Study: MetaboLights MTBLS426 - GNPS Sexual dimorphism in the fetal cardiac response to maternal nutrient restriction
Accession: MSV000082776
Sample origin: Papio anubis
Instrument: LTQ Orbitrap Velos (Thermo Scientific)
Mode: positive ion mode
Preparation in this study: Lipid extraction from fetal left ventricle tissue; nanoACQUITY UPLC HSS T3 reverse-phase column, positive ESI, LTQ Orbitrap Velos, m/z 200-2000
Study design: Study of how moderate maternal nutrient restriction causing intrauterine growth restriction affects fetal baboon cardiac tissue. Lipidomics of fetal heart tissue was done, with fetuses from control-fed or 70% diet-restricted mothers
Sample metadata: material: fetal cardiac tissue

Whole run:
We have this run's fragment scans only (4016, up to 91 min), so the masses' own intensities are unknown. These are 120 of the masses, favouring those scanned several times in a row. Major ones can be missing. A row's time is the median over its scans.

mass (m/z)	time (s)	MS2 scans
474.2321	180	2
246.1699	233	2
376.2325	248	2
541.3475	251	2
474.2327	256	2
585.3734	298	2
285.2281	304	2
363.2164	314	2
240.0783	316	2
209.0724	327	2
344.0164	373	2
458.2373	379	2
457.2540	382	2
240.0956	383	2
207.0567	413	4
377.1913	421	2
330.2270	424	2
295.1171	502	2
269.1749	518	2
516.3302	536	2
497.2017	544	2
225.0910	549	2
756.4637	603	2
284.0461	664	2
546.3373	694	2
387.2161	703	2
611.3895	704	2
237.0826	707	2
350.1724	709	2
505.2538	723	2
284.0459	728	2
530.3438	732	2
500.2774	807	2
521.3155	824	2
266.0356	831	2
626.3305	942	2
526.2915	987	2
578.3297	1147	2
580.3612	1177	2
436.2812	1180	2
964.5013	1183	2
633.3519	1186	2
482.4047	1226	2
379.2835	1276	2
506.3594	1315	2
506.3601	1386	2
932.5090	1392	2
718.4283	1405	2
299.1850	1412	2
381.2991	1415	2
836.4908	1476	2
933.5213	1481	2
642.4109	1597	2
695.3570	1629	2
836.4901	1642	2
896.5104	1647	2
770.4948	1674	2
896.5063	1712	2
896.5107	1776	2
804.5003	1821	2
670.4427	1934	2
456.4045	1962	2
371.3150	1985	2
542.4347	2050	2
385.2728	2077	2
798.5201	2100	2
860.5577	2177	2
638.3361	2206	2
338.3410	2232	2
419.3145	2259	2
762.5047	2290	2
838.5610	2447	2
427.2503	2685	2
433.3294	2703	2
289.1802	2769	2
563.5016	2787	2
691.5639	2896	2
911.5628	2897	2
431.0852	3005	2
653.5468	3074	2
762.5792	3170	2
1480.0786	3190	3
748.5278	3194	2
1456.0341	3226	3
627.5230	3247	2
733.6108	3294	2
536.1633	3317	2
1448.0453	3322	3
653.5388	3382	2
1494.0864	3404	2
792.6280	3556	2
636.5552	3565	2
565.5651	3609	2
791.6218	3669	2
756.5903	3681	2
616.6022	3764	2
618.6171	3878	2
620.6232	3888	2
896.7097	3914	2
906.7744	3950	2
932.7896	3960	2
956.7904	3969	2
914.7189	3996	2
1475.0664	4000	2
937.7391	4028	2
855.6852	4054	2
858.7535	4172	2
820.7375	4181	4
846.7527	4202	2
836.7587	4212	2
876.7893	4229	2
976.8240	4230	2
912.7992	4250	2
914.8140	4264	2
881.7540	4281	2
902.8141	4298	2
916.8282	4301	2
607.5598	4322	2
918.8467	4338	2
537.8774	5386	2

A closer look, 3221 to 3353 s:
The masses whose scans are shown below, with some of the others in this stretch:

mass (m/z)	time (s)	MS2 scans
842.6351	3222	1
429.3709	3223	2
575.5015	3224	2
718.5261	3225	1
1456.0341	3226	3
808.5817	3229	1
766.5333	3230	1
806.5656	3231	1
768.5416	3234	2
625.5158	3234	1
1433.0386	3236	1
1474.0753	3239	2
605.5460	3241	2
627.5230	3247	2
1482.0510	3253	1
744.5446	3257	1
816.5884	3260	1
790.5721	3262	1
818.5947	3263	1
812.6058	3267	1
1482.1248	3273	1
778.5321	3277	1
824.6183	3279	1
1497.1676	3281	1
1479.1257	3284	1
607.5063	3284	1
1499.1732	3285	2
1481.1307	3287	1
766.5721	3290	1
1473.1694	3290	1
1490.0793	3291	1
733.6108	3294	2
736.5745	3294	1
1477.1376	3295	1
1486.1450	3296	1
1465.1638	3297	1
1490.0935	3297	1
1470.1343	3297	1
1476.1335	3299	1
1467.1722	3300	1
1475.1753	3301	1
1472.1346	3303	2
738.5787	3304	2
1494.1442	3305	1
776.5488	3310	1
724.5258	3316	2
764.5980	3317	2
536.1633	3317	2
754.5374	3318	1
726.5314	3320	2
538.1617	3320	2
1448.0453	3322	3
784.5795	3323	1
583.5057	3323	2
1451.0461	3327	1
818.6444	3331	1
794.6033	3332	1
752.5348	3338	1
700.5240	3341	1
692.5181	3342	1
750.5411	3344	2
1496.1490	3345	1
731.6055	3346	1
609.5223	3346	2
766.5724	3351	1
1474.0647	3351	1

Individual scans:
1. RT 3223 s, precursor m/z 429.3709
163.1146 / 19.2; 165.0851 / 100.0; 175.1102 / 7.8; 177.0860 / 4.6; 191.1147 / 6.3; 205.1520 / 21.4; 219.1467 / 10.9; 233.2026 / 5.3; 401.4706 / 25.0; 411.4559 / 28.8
Composition C29H49O2+; not identified further. This scan alone may not settle the call. Much of the strong signal is not assigned to this ion.

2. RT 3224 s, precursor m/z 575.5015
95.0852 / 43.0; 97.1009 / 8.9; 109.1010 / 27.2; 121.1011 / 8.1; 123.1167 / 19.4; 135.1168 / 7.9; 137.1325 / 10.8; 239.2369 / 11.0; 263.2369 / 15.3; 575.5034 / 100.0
Ion C37H67O4+, likely [M+H-H2O]+ of C37H68O5; structure open. Likely class: Glycerolipids.
Fragment ions:
  95.0852 C7H11+
  97.1009 C7H13+
  109.1010 C8H13+
  121.1011 C9H13+
  123.1167 C9H15+
  135.1168 C10H15+
  137.1325 C10H17+
  239.2369 C16H31O+
  263.2369 C18H31O+
  575.5034 precursor

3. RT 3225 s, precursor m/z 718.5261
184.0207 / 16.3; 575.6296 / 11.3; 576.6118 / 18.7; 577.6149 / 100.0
Tentative composition C39H75NO8P+. The selected precursor is its M+2 isotope peak.

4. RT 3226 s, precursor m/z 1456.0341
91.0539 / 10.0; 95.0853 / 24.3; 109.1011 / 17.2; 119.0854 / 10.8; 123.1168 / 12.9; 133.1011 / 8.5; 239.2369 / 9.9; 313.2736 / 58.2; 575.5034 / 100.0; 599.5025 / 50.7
By mass alone: 133.1011 C10H13+, 123.1168 C9H15+, 119.0854 C9H11+, 109.1011 C8H13+, 95.0853 C7H11+, 91.0539 C7H7+. Formula: undetermined. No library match.

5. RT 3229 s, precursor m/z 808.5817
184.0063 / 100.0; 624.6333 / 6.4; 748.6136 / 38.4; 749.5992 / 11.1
Tentative composition C46H83NO8P+. This ion alone may not settle the call.

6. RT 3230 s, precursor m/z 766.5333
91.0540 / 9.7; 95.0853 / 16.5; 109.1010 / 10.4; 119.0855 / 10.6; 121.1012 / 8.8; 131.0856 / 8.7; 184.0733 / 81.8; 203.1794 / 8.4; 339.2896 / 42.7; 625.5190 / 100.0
Composition C43H77NO8P+; not identified further. Likely class: Glycerophospholipids.
Fragment ions:
  91.0540 C7H7+
  95.0853 C7H11+
  109.1010 C8H13+
  119.0855 C9H11+
  121.1012 C9H13+
  131.0856 C10H11+
  184.0733 C5H15NO4P+
  203.1794 C15H23+
  339.2896 C21H39O3+
  625.5190 C41H69O4+ (loss of C2H8NO4P)

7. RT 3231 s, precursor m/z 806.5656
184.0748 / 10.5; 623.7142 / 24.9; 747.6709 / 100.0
Tentative composition C46H81NO8P+. Much of the strong signal is not assigned to this ion.

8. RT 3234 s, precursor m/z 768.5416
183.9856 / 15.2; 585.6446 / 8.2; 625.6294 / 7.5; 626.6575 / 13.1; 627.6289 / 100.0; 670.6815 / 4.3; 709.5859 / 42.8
Tentative composition C43H77NO8P+. The selected precursor is its M+2 isotope peak.

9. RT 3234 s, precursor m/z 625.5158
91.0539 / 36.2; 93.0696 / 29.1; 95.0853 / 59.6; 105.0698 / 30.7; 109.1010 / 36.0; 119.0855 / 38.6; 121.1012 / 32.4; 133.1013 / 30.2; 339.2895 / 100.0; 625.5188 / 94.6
Ion C41H69O4+, likely [M+H-H2O]+ of C41H70O5; structure open. Likely class: Glycerolipids.
Fragment ions:
  91.0539 C7H7+
  93.0696 C7H9+
  95.0853 C7H11+
  105.0698 C8H9+
  109.1010 C8H13+
  119.0855 C9H11+
  121.1012 C9H13+
  133.1013 C10H13+
  339.2895 C21H39O3+
  625.5188 precursor

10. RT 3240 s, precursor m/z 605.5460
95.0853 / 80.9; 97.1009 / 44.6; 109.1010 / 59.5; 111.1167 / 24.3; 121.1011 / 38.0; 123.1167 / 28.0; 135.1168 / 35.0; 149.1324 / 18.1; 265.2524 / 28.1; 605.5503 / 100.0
Ion C39H73O4+, likely [M+H-H2O]+ of C39H74O5; structure open. Likely class: Glycerolipids.
Fragment ions:
  95.0853 C7H11+
  97.1009 C7H13+
  109.1010 C8H13+
  111.1167 C8H15+
  121.1011 C9H13+
  123.1167 C9H15+
  135.1168 C10H15+
  149.1324 C11H17+
  265.2524 C18H33O+
  605.5503 precursor

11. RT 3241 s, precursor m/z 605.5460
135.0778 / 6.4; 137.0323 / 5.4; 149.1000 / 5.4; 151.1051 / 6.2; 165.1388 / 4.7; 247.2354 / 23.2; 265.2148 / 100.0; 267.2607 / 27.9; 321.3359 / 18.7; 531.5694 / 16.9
Ion C39H73O4+, likely [M+H-H2O]+ of C39H74O5; structure open. This scan alone may not settle the call.
Fragment ions:
  265.2148 C17H29O2+

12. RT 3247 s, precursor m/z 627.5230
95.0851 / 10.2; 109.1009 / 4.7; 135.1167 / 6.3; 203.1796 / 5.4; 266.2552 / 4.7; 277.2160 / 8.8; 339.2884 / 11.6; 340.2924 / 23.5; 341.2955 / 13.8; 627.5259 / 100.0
By mass alone: 135.1167 C10H15+, 109.1009 C8H13+, 95.0851 C7H11+. Formula: undetermined. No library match.

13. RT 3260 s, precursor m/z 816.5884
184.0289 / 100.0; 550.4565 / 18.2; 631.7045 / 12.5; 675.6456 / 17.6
A weak lead: PC 40:6, C48H84NO8P, [M+H-H2O]+. This scan alone may not settle the call.
Fragment ions:
  184.0289 C8H9O3P+•

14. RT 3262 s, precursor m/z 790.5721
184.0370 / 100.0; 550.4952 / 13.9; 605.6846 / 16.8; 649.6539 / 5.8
Ion C46H81NO7P+, likely [M+H]+ of C46H80NO7P; structure open. Likely class: Glycerophospholipids.
Fragment ions:
  184.0370 C4H11NO5P+

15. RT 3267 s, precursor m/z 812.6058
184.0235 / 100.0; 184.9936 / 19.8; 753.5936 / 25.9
A weak lead: PC 38:4, C46H84NO8P, [M+H]+. The selected precursor is its M+2 isotope peak.

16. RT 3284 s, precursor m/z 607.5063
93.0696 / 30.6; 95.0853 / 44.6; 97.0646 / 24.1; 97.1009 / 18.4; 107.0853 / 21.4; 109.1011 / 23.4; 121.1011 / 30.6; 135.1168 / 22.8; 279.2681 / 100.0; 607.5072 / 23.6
Tentative composition C41H67O3+.
Fragment ions:
  93.0696 C7H9+
  95.0853 C7H11+
  97.0646 C6H9O+
  97.1009 C7H13+
  107.0853 C8H11+
  109.1011 C8H13+
  121.1011 C9H13+
  135.1168 C10H15+
  279.2681 C19H35O+
  607.5072 precursor

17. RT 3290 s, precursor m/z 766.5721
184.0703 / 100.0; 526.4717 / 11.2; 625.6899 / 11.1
Composition C44H81NO7P+; not identified further.

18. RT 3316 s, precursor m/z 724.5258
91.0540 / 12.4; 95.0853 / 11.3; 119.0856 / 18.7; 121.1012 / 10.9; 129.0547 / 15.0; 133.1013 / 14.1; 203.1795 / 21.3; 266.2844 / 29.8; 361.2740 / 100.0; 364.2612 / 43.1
Composition C41H75NO7P+; not identified further. Likely class: Glycerophospholipids.
Fragment ions:
  91.0540 C7H7+
  95.0853 C7H11+
  119.0856 C9H11+
  121.1012 C9H13+
  129.0547 C6H9O3+
  133.1013 C10H13+
  203.1795 C15H23+
  266.2844 C18H36N+
  361.2740 C23H37O3+

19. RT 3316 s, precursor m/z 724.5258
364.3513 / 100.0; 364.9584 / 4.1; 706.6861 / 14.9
Composition C41H75NO7P+; not identified further. This scan alone may not settle the call. Much of the strong signal is not assigned to this ion.

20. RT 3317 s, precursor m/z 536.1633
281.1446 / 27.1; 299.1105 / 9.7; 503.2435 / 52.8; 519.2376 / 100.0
Reads as siloxane background ion. This scan alone may not settle the call.

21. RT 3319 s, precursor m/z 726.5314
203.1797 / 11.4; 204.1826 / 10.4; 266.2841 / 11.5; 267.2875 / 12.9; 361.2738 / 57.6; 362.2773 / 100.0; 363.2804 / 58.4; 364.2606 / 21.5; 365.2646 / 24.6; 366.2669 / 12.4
Tentative composition C41H75NO7P+. The selected precursor is its M+2 isotope peak.

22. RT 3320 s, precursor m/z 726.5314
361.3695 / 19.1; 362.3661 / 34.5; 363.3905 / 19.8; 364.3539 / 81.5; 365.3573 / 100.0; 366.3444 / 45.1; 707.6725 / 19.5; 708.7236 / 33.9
Tentative composition C41H75NO7P+. The selected precursor is its M+2 isotope peak.

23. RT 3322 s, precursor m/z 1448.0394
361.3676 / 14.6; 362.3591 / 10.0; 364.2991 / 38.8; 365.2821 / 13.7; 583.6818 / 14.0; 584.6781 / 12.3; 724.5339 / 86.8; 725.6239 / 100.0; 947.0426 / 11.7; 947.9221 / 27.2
Tentative composition C82H149N2O14P2+. This ion alone may not settle the call. Much of the strong signal is not assigned to this ion.

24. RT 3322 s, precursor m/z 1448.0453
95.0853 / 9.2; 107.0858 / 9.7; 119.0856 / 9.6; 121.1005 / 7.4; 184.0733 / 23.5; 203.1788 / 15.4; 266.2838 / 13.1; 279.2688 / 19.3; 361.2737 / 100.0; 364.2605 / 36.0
Likely the lipid PE O-36:5 (C41H74NO7P, [2M+H]+). This ion alone may not settle the call.
Fragment ions:
  95.0853 C7H11+
  107.0858 C8H11+
  119.0856 C9H11+
  121.1005 C9H13+
  184.0733 C5H15NO4P+
  203.1788 C15H23+
  266.2838 C18H36N+
  279.2688 C19H35O+
  361.2737 C23H37O3+
  364.2605 C18H39NO4P+

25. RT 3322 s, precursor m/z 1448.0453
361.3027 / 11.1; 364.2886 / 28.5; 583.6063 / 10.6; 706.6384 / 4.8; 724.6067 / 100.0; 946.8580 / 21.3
Tentative composition C82H149N2O14P2+. This ion alone may not settle the call. Much of the strong signal is not assigned to this ion.

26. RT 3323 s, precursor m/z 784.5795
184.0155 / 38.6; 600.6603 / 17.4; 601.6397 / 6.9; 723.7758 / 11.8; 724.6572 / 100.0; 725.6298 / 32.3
Tentative composition C44H83NO8P+. This scan alone may not settle the call. Much of the strong signal is not assigned to this ion.

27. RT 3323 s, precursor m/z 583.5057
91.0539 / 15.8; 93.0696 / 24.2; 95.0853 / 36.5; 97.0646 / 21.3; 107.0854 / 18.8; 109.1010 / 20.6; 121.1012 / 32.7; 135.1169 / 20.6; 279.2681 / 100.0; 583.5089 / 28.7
Tentative composition C39H67O3+.
Fragment ions:
  91.0539 C7H7+
  93.0696 C7H9+
  95.0853 C7H11+
  97.0646 C6H9O+
  107.0854 C8H11+
  109.1010 C8H13+
  121.1012 C9H13+
  135.1169 C10H15+
  279.2681 C19H35O+
  583.5089 precursor

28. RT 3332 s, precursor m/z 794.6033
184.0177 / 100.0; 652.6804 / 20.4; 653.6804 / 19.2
Tentative composition C46H85NO7P+. Much of the strong signal is not assigned to this ion.

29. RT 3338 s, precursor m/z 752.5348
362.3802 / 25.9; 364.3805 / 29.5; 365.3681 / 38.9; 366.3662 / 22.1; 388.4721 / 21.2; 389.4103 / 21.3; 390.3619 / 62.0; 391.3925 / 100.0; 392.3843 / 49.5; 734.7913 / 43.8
Tentative composition C41H80KNO6P+. This ion alone may not settle the call.

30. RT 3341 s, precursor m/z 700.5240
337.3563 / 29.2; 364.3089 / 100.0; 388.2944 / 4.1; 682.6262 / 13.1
A weak lead: PE 34:1, C39H76NO8P, [M+H-H2O]+. This scan alone may not settle the call.

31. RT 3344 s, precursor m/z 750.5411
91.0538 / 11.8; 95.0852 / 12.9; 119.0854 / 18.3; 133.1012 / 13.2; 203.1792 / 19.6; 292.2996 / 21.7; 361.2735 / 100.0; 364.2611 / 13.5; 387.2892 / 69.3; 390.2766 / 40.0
Composition C43H77NO7P+; not identified further. Likely class: Glycerophospholipids.
Fragment ions:
  91.0538 C7H7+
  95.0852 C7H11+
  119.0854 C9H11+
  133.1012 C10H13+
  203.1792 C15H23+
  292.2996 C20H38N+
  361.2735 C23H37O3+
  387.2892 C25H39O3+

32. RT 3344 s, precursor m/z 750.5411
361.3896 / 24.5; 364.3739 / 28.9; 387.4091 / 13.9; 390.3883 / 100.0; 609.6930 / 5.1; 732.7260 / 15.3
Composition C43H77NO7P+; not identified further. This scan alone may not settle the call.

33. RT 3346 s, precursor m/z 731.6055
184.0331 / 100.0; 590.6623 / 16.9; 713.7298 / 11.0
Tentative composition C41H84N2O6P+. This scan alone may not settle the call. Much of the strong signal is not assigned to this ion.

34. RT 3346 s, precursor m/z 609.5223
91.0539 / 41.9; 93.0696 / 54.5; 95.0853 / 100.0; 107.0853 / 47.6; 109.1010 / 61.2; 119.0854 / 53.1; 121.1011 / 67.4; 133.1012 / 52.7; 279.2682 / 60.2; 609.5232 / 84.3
Formula candidates: C41H69O3+, score 0.86; C36H69N2O5+, score 0.11. Top candidate: [M+H]+ of C41H68O3. If C41H69O3+: peaks explained: 279.2682 C19H35O+, 133.1012 C10H13+, 121.1011 C9H13+, 119.0854 C9H11+, 109.1010 C8H13+, 107.0853 C8H11+, 95.0853 C7H11+, 93.0696 C7H9+, 91.0539 C7H7+. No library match.

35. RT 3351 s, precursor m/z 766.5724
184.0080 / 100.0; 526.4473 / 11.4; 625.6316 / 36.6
Likely the lipid PC 36:3 (C44H82NO8P, [M+H-H2O]+).

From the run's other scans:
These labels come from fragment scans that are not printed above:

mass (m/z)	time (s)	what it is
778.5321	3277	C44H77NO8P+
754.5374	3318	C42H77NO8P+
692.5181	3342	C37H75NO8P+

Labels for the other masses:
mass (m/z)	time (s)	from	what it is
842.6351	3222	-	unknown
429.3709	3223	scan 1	probably C29H49O2+ (the spectrum may be mixed)
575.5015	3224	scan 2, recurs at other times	probably C37H68O5 [M+H-H2O]+ (perhaps background, or a peak's tail)
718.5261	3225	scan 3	perhaps an isotope peak of C39H75NO8P+
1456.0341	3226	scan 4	unknown
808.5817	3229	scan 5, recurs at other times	tentatively C46H83NO8P+ (perhaps background, or a peak's tail)
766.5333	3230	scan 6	C43H77NO8P+
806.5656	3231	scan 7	tentatively C46H81NO8P+ (the spectrum may be mixed)
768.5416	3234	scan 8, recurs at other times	perhaps an isotope peak of C43H77NO8P+ (perhaps background, or a peak's tail)
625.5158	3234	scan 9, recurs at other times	probably C41H70O5 [M+H-H2O]+ (perhaps background, or a peak's tail)
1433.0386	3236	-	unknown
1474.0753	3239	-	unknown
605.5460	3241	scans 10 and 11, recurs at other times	probably C39H74O5 [M+H-H2O]+ (perhaps background, or a peak's tail)
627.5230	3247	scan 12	unknown
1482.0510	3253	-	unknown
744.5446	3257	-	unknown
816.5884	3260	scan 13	tentatively PC 40:6, C48H84NO8P [M+H-H2O]+
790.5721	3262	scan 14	probably C46H80NO7P [M+H]+
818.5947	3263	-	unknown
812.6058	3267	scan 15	perhaps an isotope peak of C46H85NO8P+
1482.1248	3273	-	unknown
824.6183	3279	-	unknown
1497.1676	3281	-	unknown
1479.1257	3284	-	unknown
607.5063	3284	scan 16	tentatively C41H67O3+
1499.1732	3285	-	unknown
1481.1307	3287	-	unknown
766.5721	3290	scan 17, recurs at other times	probably C44H81NO7P+ (perhaps background, or a peak's tail)
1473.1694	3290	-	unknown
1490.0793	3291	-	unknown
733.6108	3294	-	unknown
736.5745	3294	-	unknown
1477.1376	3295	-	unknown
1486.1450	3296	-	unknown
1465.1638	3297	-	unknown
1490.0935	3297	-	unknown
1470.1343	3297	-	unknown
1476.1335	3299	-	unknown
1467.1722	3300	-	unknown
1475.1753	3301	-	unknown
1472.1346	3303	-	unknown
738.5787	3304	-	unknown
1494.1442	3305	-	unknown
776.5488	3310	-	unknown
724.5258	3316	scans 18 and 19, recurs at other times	C41H75NO7P+ (perhaps background, or a peak's tail)
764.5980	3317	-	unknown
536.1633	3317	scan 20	probably a siloxane background ion
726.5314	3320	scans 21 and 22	perhaps an isotope peak of C41H75NO7P+
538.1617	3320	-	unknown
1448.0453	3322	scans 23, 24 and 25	likely PE O-36:5, C41H74NO7P [2M+H]+
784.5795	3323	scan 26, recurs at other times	tentatively C44H83NO8P+ (the spectrum may be mixed) (perhaps background, or a peak's tail)
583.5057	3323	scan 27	tentatively C39H67O3+
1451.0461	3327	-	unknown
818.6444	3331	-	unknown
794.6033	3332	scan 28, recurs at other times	tentatively C46H85NO7P+ (the spectrum may be mixed) (perhaps background, or a peak's tail)
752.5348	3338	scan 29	tentatively C41H80KNO6P+
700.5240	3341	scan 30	tentatively PE 34:1, C39H76NO8P [M+H-H2O]+
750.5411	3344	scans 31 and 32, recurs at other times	C43H77NO7P+ (perhaps background, or a peak's tail)
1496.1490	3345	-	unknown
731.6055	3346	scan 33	tentatively C41H84N2O6P+ (the spectrum may be mixed)
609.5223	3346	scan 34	unknown
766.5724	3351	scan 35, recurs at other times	likely PC 36:3, C44H82NO8P [M+H-H2O]+ (perhaps background, or a peak's tail)
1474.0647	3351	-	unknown